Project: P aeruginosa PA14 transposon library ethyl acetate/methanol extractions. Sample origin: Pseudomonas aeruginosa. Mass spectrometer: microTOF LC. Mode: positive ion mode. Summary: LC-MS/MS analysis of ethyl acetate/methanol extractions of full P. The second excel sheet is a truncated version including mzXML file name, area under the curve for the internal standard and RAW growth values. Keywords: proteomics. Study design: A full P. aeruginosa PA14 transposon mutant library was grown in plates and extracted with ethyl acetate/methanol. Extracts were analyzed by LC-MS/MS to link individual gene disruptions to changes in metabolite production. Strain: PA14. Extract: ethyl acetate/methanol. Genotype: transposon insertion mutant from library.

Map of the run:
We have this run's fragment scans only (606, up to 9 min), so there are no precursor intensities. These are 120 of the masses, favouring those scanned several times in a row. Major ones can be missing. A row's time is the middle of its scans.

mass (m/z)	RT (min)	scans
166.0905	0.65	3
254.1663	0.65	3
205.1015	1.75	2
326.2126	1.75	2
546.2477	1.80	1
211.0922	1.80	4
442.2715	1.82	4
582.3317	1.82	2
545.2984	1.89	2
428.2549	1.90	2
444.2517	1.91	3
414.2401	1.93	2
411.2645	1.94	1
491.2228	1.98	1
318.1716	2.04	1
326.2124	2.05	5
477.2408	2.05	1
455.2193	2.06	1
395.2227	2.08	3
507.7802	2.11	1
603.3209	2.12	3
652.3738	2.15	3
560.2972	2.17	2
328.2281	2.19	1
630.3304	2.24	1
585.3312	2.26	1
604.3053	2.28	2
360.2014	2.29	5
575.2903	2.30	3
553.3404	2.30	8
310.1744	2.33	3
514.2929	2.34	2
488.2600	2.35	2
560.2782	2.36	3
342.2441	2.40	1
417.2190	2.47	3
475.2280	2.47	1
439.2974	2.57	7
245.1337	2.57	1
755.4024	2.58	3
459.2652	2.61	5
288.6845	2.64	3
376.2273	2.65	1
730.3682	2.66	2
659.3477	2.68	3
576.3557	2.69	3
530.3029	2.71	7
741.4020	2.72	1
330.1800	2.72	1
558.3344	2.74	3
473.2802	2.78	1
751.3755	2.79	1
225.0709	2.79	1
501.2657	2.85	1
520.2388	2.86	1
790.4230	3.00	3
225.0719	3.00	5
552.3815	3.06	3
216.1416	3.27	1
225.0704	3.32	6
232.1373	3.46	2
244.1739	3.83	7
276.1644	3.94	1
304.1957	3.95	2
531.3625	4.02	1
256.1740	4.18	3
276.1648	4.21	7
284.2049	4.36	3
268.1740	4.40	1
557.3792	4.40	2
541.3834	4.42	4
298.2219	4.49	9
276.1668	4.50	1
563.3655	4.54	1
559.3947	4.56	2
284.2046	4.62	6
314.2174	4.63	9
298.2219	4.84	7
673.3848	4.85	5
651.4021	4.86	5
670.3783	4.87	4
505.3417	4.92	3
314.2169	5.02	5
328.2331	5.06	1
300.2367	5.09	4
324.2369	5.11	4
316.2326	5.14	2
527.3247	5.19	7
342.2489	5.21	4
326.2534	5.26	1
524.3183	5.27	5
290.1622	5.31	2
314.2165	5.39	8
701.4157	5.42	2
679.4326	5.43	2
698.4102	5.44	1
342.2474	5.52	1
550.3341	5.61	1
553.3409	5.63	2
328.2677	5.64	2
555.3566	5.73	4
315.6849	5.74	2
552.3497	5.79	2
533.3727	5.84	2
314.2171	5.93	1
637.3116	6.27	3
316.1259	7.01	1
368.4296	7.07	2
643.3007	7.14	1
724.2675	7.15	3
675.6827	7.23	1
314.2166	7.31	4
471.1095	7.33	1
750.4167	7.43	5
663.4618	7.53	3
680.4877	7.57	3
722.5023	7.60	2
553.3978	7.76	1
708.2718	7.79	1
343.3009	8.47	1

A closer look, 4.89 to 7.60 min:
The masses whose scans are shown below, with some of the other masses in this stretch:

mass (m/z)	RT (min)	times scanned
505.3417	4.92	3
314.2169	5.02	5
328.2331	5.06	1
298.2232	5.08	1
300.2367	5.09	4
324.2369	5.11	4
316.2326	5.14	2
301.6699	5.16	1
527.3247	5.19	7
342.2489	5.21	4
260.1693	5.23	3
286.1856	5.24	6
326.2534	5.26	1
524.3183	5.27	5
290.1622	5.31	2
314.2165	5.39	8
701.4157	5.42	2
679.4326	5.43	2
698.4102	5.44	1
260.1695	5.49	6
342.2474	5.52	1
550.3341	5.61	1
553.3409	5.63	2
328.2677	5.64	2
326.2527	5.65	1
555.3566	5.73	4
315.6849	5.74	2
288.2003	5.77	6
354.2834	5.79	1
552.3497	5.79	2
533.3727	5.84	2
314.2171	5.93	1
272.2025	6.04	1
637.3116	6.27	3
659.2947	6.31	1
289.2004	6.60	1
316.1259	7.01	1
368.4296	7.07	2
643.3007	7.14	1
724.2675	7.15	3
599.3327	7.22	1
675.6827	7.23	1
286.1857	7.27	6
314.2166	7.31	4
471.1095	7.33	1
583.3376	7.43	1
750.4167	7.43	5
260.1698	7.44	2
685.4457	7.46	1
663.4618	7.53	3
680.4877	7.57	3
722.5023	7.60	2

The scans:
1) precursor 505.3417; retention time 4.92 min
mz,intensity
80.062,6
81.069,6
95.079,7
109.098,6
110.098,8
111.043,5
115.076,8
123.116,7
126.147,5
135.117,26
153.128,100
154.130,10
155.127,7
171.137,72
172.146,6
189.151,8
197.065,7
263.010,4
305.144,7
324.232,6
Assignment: Likely Rha-C10-C10, CCCCCCCC(CC(=O)O)OC(=O)CC(CCCCCCC)OC1OC(C)C(O)C(O)C1O or a close isomer (C26H48O9, [M+H]+).
Fragment ions:
- 81.069 = C6H9+
- 111.043 = C6H7O2+
- 115.076 = C6H11O2+
- 123.116 = C9H15+
- 135.117 = C10H15+
- 153.128 = C10H17O+
- 171.137 = C10H19O2+
- 189.151 = C10H21O3+
- 197.065 = C6H13O7+

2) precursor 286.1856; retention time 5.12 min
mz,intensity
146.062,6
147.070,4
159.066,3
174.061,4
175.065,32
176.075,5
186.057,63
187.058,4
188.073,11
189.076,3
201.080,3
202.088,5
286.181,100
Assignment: Probably not a sample metabolite as such: calcium adduct ion, CaC17H28N+.

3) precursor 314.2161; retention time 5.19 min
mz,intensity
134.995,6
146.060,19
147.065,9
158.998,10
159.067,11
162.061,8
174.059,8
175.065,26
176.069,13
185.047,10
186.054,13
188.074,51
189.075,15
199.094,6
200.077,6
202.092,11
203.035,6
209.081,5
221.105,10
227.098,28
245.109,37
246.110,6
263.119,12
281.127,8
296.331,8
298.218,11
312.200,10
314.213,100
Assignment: Likely metal adduct ion. A better scan would help confirm this.

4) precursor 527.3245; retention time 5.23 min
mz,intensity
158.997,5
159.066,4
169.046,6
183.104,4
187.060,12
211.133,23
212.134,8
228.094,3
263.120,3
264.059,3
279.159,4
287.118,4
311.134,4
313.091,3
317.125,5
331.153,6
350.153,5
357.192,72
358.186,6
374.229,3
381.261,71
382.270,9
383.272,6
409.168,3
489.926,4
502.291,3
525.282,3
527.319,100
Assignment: Tentatively Rha-C10-C10, CCCCCCCC(CC(=O)O)OC(=O)CC(CCCCCCC)OC1OC(C)C(O)C(O)C1O or a related isomer (C26H48O9, [M+Na]+). Class: Fatty Acyls. A better scan would help confirm this.
Fragment ions:
- 159.066 = C7H11O4+
- 169.046 = C6H10NaO4+
- 183.104 = C10H15O3+
- 187.060 = C8H11O5+
- 311.134 = C12H23O9+
- 313.091 = C12H18NaO8+
- 317.125 = C14H21O8+
- 381.261 = C20H38NaO5+
- 527.319 = C26H48NaO9+ (precursor)

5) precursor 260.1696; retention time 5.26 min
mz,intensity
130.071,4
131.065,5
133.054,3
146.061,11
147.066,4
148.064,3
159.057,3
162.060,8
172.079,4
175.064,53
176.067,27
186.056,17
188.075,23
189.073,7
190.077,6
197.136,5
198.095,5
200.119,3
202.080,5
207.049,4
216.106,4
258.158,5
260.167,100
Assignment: Probably not a sample metabolite as such: calcium adduct ion, CaC15H26N+. A better scan would help confirm this.

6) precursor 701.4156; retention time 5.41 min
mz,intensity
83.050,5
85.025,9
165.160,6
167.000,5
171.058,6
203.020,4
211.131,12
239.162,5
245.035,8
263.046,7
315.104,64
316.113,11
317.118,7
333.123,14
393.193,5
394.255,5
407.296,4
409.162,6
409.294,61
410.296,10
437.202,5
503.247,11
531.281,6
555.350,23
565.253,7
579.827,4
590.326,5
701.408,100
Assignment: Ion C34H62NaO13+, likely [M+Na]+ of C34H62O13; structure open. Class: Fatty Acyls. A better scan would help confirm this.
Fragment ions:
- 83.050 = C5H7O+
- 85.025 = C2H6NaO2+
- 203.020 = C7H7O7+
- 393.193 = C19H30NaO7+
- 407.296 = C21H43O7+
- 555.350 = C28H52NaO9+
- 701.408 = C34H62NaO13+ (precursor)

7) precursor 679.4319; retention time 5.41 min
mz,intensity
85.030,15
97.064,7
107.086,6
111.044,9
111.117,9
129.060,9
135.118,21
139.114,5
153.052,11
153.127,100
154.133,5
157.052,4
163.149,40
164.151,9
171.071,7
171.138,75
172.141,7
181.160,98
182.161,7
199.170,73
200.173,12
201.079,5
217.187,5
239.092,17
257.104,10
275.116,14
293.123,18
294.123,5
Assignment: Appears at about the same time as scan 6, and together they fit one molecule, C34H62O13, as [M+Na]+ there and [M+H]+ here. Tentatively CCCCCCCCCC(CC(=O)OC(CCCCCCC)CC(=O)O)OC1OC(C)C(O)C(O)C1OC1OC(C)C(O)C(O)C1O or a related isomer (C34H62O13, [M+H]+).
Structure candidates for C34H62O13 [M+H]+, most likely first:
- CCCCCCCCCC(CC(=O)OC(CCCCCCC)CC(=O)O)OC1OC(C)C(O)C(O)C1OC1OC(C)C(O)C(O)C1O 0.18
- CCCCCCCCCC(CC(=O)O)OC(=O)CC(CCCCCCC)OC1OC(C)C(O)C(O)C1OC1OC(C)C(O)C(O)C1O 0.14
- other 0.68
Fragment ions:
- 85.030 = C4H5O2+
- 97.064 = C6H9O+
- 107.086 = C8H11+
- 111.044 = C6H7O2+
- 111.117 = C8H15+
- 135.118 = C10H15+
- 139.114 = C9H15O+
- 153.127 = C10H17O+
- 163.149 = C12H19+
- 171.138 = C10H19O2+
- 181.160 = C12H21O+
- 199.170 = C12H23O2+
- 239.092 = C12H15O5+
- 257.104 = C12H17O6+
- 275.116 = C12H19O7+
- 293.123 = C12H21O8+

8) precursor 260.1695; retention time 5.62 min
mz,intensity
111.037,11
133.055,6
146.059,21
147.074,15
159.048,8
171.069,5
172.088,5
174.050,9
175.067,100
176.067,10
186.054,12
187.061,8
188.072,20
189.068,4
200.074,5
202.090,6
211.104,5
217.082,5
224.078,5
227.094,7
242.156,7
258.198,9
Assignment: Probably not a sample metabolite as such: calcium adduct ion, CaC15H26N+. A better scan would help confirm this.

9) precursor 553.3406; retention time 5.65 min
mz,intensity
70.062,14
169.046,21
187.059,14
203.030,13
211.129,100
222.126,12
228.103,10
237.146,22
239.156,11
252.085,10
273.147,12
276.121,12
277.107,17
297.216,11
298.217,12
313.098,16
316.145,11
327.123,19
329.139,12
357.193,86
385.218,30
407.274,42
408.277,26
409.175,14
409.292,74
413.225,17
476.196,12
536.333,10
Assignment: Ion C28H50NaO9+, likely [M+Na]+ of C28H50O9; structure open. A better scan would help confirm this.
Structure candidates for C28H50O9 [M+Na]+, most likely first:
- CCCCCCC=CCC(CC(=O)OC(CCCCCCC)CC(=O)O)OC1OC(C)C(O)C(O)C1O 0.09
- CCCCCCCC=CC(CC(=O)O)OC(=O)CC(CCCCCCC)OC1OC(C)C(O)C(O)C1O (in silico) 0.09
- other 0.82
Fragment ions:
- 169.046 = C6H10NaO4+
- 211.129 = C10H20NaO3+
- 297.216 = C19H30NaO+
- 357.193 = C18H29O7+
- 407.274 = C22H40NaO5+

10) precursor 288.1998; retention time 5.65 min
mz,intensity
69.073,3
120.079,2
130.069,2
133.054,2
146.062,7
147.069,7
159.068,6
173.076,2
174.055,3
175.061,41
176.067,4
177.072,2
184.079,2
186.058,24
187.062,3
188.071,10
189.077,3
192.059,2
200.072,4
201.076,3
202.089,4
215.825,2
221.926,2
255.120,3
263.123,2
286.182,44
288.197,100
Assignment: Ion formula C18H26NO2+; adduct and structure open.

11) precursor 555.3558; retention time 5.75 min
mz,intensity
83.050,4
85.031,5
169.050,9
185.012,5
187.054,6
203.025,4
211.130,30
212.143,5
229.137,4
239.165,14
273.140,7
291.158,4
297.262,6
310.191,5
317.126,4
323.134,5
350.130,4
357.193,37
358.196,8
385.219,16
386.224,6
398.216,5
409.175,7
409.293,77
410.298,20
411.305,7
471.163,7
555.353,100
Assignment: Tentatively CCCCCCCCCC(CC(=O)O)OC(=O)CC(CCCCCCC)OC1OC(C)C(O)C(O)C1O or a related isomer (C28H52O9, [M+Na]+).
Structure candidates for C28H52O9 [M+Na]+, most likely first:
- CCCCCCCCCC(CC(=O)O)OC(=O)CC(CCCCCCC)OC1OC(C)C(O)C(O)C1O 0.40
- CCCCCCCCCC(CC(=O)OC(CCCCCCC)CC(=O)O)OC1OC(C)C(O)C(O)C1O 0.15
- other 0.45
Fragment ions:
- 83.050 = C5H7O+
- 169.050 = C8H9O4+
- 239.165 = C14H23O3+
- 317.126 = C14H21O8+
- 357.193 = C18H29O7+
- 409.293 = C22H42NaO5+
- 411.305 = C22H44NaO5+
- 555.353 = C28H52NaO9+ (precursor)

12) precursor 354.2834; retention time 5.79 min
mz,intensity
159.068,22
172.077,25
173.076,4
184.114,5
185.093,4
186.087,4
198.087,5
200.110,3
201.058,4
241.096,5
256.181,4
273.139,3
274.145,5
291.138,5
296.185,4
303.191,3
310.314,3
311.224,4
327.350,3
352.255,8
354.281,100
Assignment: Best ion formula, uncertain: C24H36NO+. A better scan would help confirm this.

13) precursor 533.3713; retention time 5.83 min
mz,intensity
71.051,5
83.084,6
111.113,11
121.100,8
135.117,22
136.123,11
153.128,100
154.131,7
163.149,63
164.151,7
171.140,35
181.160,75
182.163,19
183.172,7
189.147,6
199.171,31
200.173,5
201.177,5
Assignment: Tentatively CCCCCCCCCC(CC(=O)OC(CCCCCCC)CC(=O)O)OC1OC(C)C(O)C(O)C1O or a related isomer (C28H52O9, [M+H]+).
Structure candidates for C28H52O9 [M+H]+, most likely first:
- CCCCCCCCCC(CC(=O)OC(CCCCCCC)CC(=O)O)OC1OC(C)C(O)C(O)C1O 0.26
- CCCCCCCCCC(CC(=O)O)OC(=O)CC(CCCCCCC)OC1OC(C)C(O)C(O)C1O 0.18
- other 0.56
Fragment ions:
- 83.084 = C6H11+
- 121.100 = C9H13+
- 135.117 = C10H15+
- 153.128 = C10H17O+
- 163.149 = C12H19+
- 171.140 = C10H19O2+
- 181.160 = C12H21O+
- 183.172 = C12H23O+
- 189.147 = C10H21O3+
- 199.171 = C12H23O2+

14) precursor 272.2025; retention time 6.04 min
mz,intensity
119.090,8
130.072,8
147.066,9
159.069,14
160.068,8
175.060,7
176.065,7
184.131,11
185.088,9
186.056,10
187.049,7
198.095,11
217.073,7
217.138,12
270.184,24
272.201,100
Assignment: Best ion formula, uncertain: C18H26NO+. A better scan would help confirm this.

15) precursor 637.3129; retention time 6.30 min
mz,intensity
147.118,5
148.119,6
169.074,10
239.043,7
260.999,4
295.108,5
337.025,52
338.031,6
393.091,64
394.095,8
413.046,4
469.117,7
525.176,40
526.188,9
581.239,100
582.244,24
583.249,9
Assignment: Best ion formula, uncertain: C33H51O8P2+.
Structure candidates for C33H50O8P2 [M+H]+, most likely first:
- CC(C)(C)c1ccc(OP2(=O)OCC3(CO2)COP(=O)(Oc2ccc(C(C)(C)C)cc2C(C)(C)C)OC3)c(C(C)(C)C)c1 0.47
- other 0.53
Fragment ions:
- 147.118 = C11H15+
- 239.043 = C4H17O7P2+
- 469.117 = C21H27O8P2+
- 525.176 = C25H35O8P2+
- 581.239 = C29H43O8P2+ loss of C4H8

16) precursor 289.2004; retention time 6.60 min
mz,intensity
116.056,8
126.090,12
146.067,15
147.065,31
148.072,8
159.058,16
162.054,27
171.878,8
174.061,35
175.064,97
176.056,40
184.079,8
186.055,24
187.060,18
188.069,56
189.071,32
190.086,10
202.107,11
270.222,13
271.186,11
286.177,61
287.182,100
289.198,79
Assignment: Best ion formula, uncertain: C18H26NO2+. The selected precursor is its M+1 isotope peak.

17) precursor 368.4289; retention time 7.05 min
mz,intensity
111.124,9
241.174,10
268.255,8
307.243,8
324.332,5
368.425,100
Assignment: Best ion formula, uncertain: C25H54N+. A better scan would help confirm this.

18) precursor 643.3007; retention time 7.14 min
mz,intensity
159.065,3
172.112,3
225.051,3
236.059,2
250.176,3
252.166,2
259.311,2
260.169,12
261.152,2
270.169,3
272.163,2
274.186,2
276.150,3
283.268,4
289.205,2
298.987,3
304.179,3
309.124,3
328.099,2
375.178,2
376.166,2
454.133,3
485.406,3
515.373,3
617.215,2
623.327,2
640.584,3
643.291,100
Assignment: Ion C33H50NaO7P2+, likely [M+Na]+ of C33H50O7P2; structure open. This ion alone may not settle the call.
Fragment ions:
- 159.065 = C7H11O4+
- 643.291 = C33H50NaO7P2+ (precursor)

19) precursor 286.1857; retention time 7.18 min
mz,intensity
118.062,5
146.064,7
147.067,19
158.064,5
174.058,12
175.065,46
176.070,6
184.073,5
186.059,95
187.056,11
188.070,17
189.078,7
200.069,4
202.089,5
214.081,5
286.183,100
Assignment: Probably not a sample metabolite as such: calcium adduct ion, CaC15H29NNa+.

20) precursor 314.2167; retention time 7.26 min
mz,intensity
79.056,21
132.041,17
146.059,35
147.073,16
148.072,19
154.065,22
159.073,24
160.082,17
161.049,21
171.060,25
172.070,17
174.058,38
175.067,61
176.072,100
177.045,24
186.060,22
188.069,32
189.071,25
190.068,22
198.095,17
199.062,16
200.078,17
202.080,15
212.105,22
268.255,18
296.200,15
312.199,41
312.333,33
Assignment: Likely metal adduct ion. A better scan would help confirm this.

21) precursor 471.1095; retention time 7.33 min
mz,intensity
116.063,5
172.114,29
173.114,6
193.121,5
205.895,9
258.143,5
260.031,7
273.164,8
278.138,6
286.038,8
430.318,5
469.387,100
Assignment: Best ion formula, uncertain: C26H16N4NaO4+. This ion alone may not settle the call. Some main peaks are unassigned, so the spectrum may be mixed.

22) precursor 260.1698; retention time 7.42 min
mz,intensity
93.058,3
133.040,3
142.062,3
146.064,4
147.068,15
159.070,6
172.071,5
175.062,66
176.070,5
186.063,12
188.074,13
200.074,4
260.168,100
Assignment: Probably not a sample metabolite as such: calcium adduct ion, CaC15H26N+. A better scan would help confirm this.

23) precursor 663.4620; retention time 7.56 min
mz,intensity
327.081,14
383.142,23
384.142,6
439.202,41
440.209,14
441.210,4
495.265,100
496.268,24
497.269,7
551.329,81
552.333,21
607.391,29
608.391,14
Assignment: Likely Tris(2,4-di-tert-butylphenyl)phosphate, CC(C)(C)c1ccc(OP(=O)(Oc2ccc(C(C)(C)C)cc2C(C)(C)C)Oc2ccc(C(C)(C)C)cc2C(C)(C)C)c(C(C)(C)C)c1 (C42H63O4P, [M+H]+).
Structure candidates for C42H63O4P [M+H]+, most likely first:
- Tris(2,4-di-tert-butylphenyl)phosphate, CC(C)(C)c1ccc(OP(=O)(Oc2ccc(C(C)(C)C)cc2C(C)(C)C)Oc2ccc(C(C)(C)C)cc2C(C)(C)C)c(C(C)(C)C)c1 0.84
- other 0.16
Fragment ions:
- 383.142 = C22H24O4P+
- 439.202 = C26H32O4P+
- 495.265 = C30H40O4P+
- 551.329 = C34H48O4P+
- 607.391 = C38H56O4P+ loss of C4H8

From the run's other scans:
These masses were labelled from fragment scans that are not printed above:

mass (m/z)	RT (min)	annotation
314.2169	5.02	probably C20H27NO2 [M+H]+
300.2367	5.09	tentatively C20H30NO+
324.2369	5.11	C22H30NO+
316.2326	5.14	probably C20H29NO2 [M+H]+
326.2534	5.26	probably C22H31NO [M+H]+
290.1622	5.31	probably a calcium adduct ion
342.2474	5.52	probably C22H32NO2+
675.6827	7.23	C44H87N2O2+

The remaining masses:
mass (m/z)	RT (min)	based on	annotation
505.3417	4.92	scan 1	likely Rha-C10-C10 or an isomer, C26H48O9 [M+H]+
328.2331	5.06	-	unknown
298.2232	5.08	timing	probably [M+H-H2O]+ of the molecule that gives 316.2326 (C20H29NO2)
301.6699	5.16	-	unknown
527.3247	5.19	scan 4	tentatively Rha-C10-C10 or an isomer, C26H48O9 [M+Na]+
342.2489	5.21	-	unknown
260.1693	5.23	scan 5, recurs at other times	probably a calcium adduct ion (perhaps background, or a peak's tail)
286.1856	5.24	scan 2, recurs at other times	probably a calcium adduct ion (perhaps background, or a peak's tail)
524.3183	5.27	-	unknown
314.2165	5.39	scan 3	probably a metal adduct ion
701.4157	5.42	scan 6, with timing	probably [M+Na]+ of the molecule that gives 679.4326 (C34H62O13)
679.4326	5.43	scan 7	tentatively CCCCCCCCCC(CC(=O)OC(CCCCCCC)CC(=O)O)OC1OC(C)C(O)C(O)C1OC1OC(C)C(O)C(O)C1O or an isomer, C34H62O13 [M+H]+
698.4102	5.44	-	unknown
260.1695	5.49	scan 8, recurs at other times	probably a calcium adduct ion (perhaps background, or a peak's tail)
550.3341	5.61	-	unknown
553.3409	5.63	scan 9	probably C28H50O9 [M+Na]+
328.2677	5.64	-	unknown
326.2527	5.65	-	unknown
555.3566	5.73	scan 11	tentatively CCCCCCCCCC(CC(=O)O)OC(=O)CC(CCCCCCC)OC1OC(C)C(O)C(O)C1O or an isomer, C28H52O9 [M+Na]+
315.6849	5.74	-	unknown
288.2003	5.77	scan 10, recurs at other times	probably C18H26NO2+ (perhaps background, or a peak's tail)
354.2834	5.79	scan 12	tentatively C24H36NO+
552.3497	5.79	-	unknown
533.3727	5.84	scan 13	tentatively CCCCCCCCCC(CC(=O)OC(CCCCCCC)CC(=O)O)OC1OC(C)C(O)C(O)C1O or an isomer, C28H52O9 [M+H]+
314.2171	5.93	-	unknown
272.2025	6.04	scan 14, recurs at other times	tentatively C18H26NO+ (perhaps background, or a peak's tail)
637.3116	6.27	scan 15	tentatively C33H51O8P2+
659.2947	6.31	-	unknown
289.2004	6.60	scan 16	perhaps an isotope peak of C18H26NO2+
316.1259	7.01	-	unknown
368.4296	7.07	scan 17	tentatively C25H54N+
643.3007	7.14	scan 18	probably C33H50O7P2 [M+Na]+
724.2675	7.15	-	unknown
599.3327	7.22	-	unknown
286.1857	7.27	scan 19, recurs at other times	probably a calcium adduct ion (perhaps background, or a peak's tail)
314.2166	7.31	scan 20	probably a metal adduct ion
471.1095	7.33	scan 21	tentatively C26H16N4NaO4+ (the spectrum may be mixed)
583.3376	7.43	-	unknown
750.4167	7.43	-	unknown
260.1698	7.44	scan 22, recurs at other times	probably a calcium adduct ion (perhaps background, or a peak's tail)
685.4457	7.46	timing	probably [M+Na]+ of the molecule that gives 663.4618 (likely Tris(2,4-di-tert-butylphenyl)phosphate), usually a lab contaminant
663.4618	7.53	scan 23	likely Tris(2,4-di-tert-butylphenyl)phosphate, C42H63O4P [M+H]+, usually a lab contaminant
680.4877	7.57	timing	probably [M+NH4]+ of the molecule that gives 663.4618 (likely Tris(2,4-di-tert-butylphenyl)phosphate), usually a lab contaminant
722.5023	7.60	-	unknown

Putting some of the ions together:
- At 5.14 min, 2 masses probably come from one molecule, C20H29NO2: 316.2326 [M+H]+ and 298.2232 [M+H-H2O]+.
- At 5.43 min, 2 masses probably come from one molecule, tentatively CCCCCCCCCC(CC(=O)OC(CCCCCCC)CC(=O)O)OC1OC(C)C(O)C(O)C1OC1OC(C)C(O)C(O)C1O or an isomer (C34H62O13): 679.4326 [M+H]+ and 701.4157 [M+Na]+.
- At 7.53 min, 3 masses probably come from one molecule, likely Tris(2,4-di-tert-butylphenyl)phosphate (C42H63O4P), usually a lab contaminant: 663.4618 [M+H]+, 685.4457 [M+Na]+ and 680.4877 [M+NH4]+.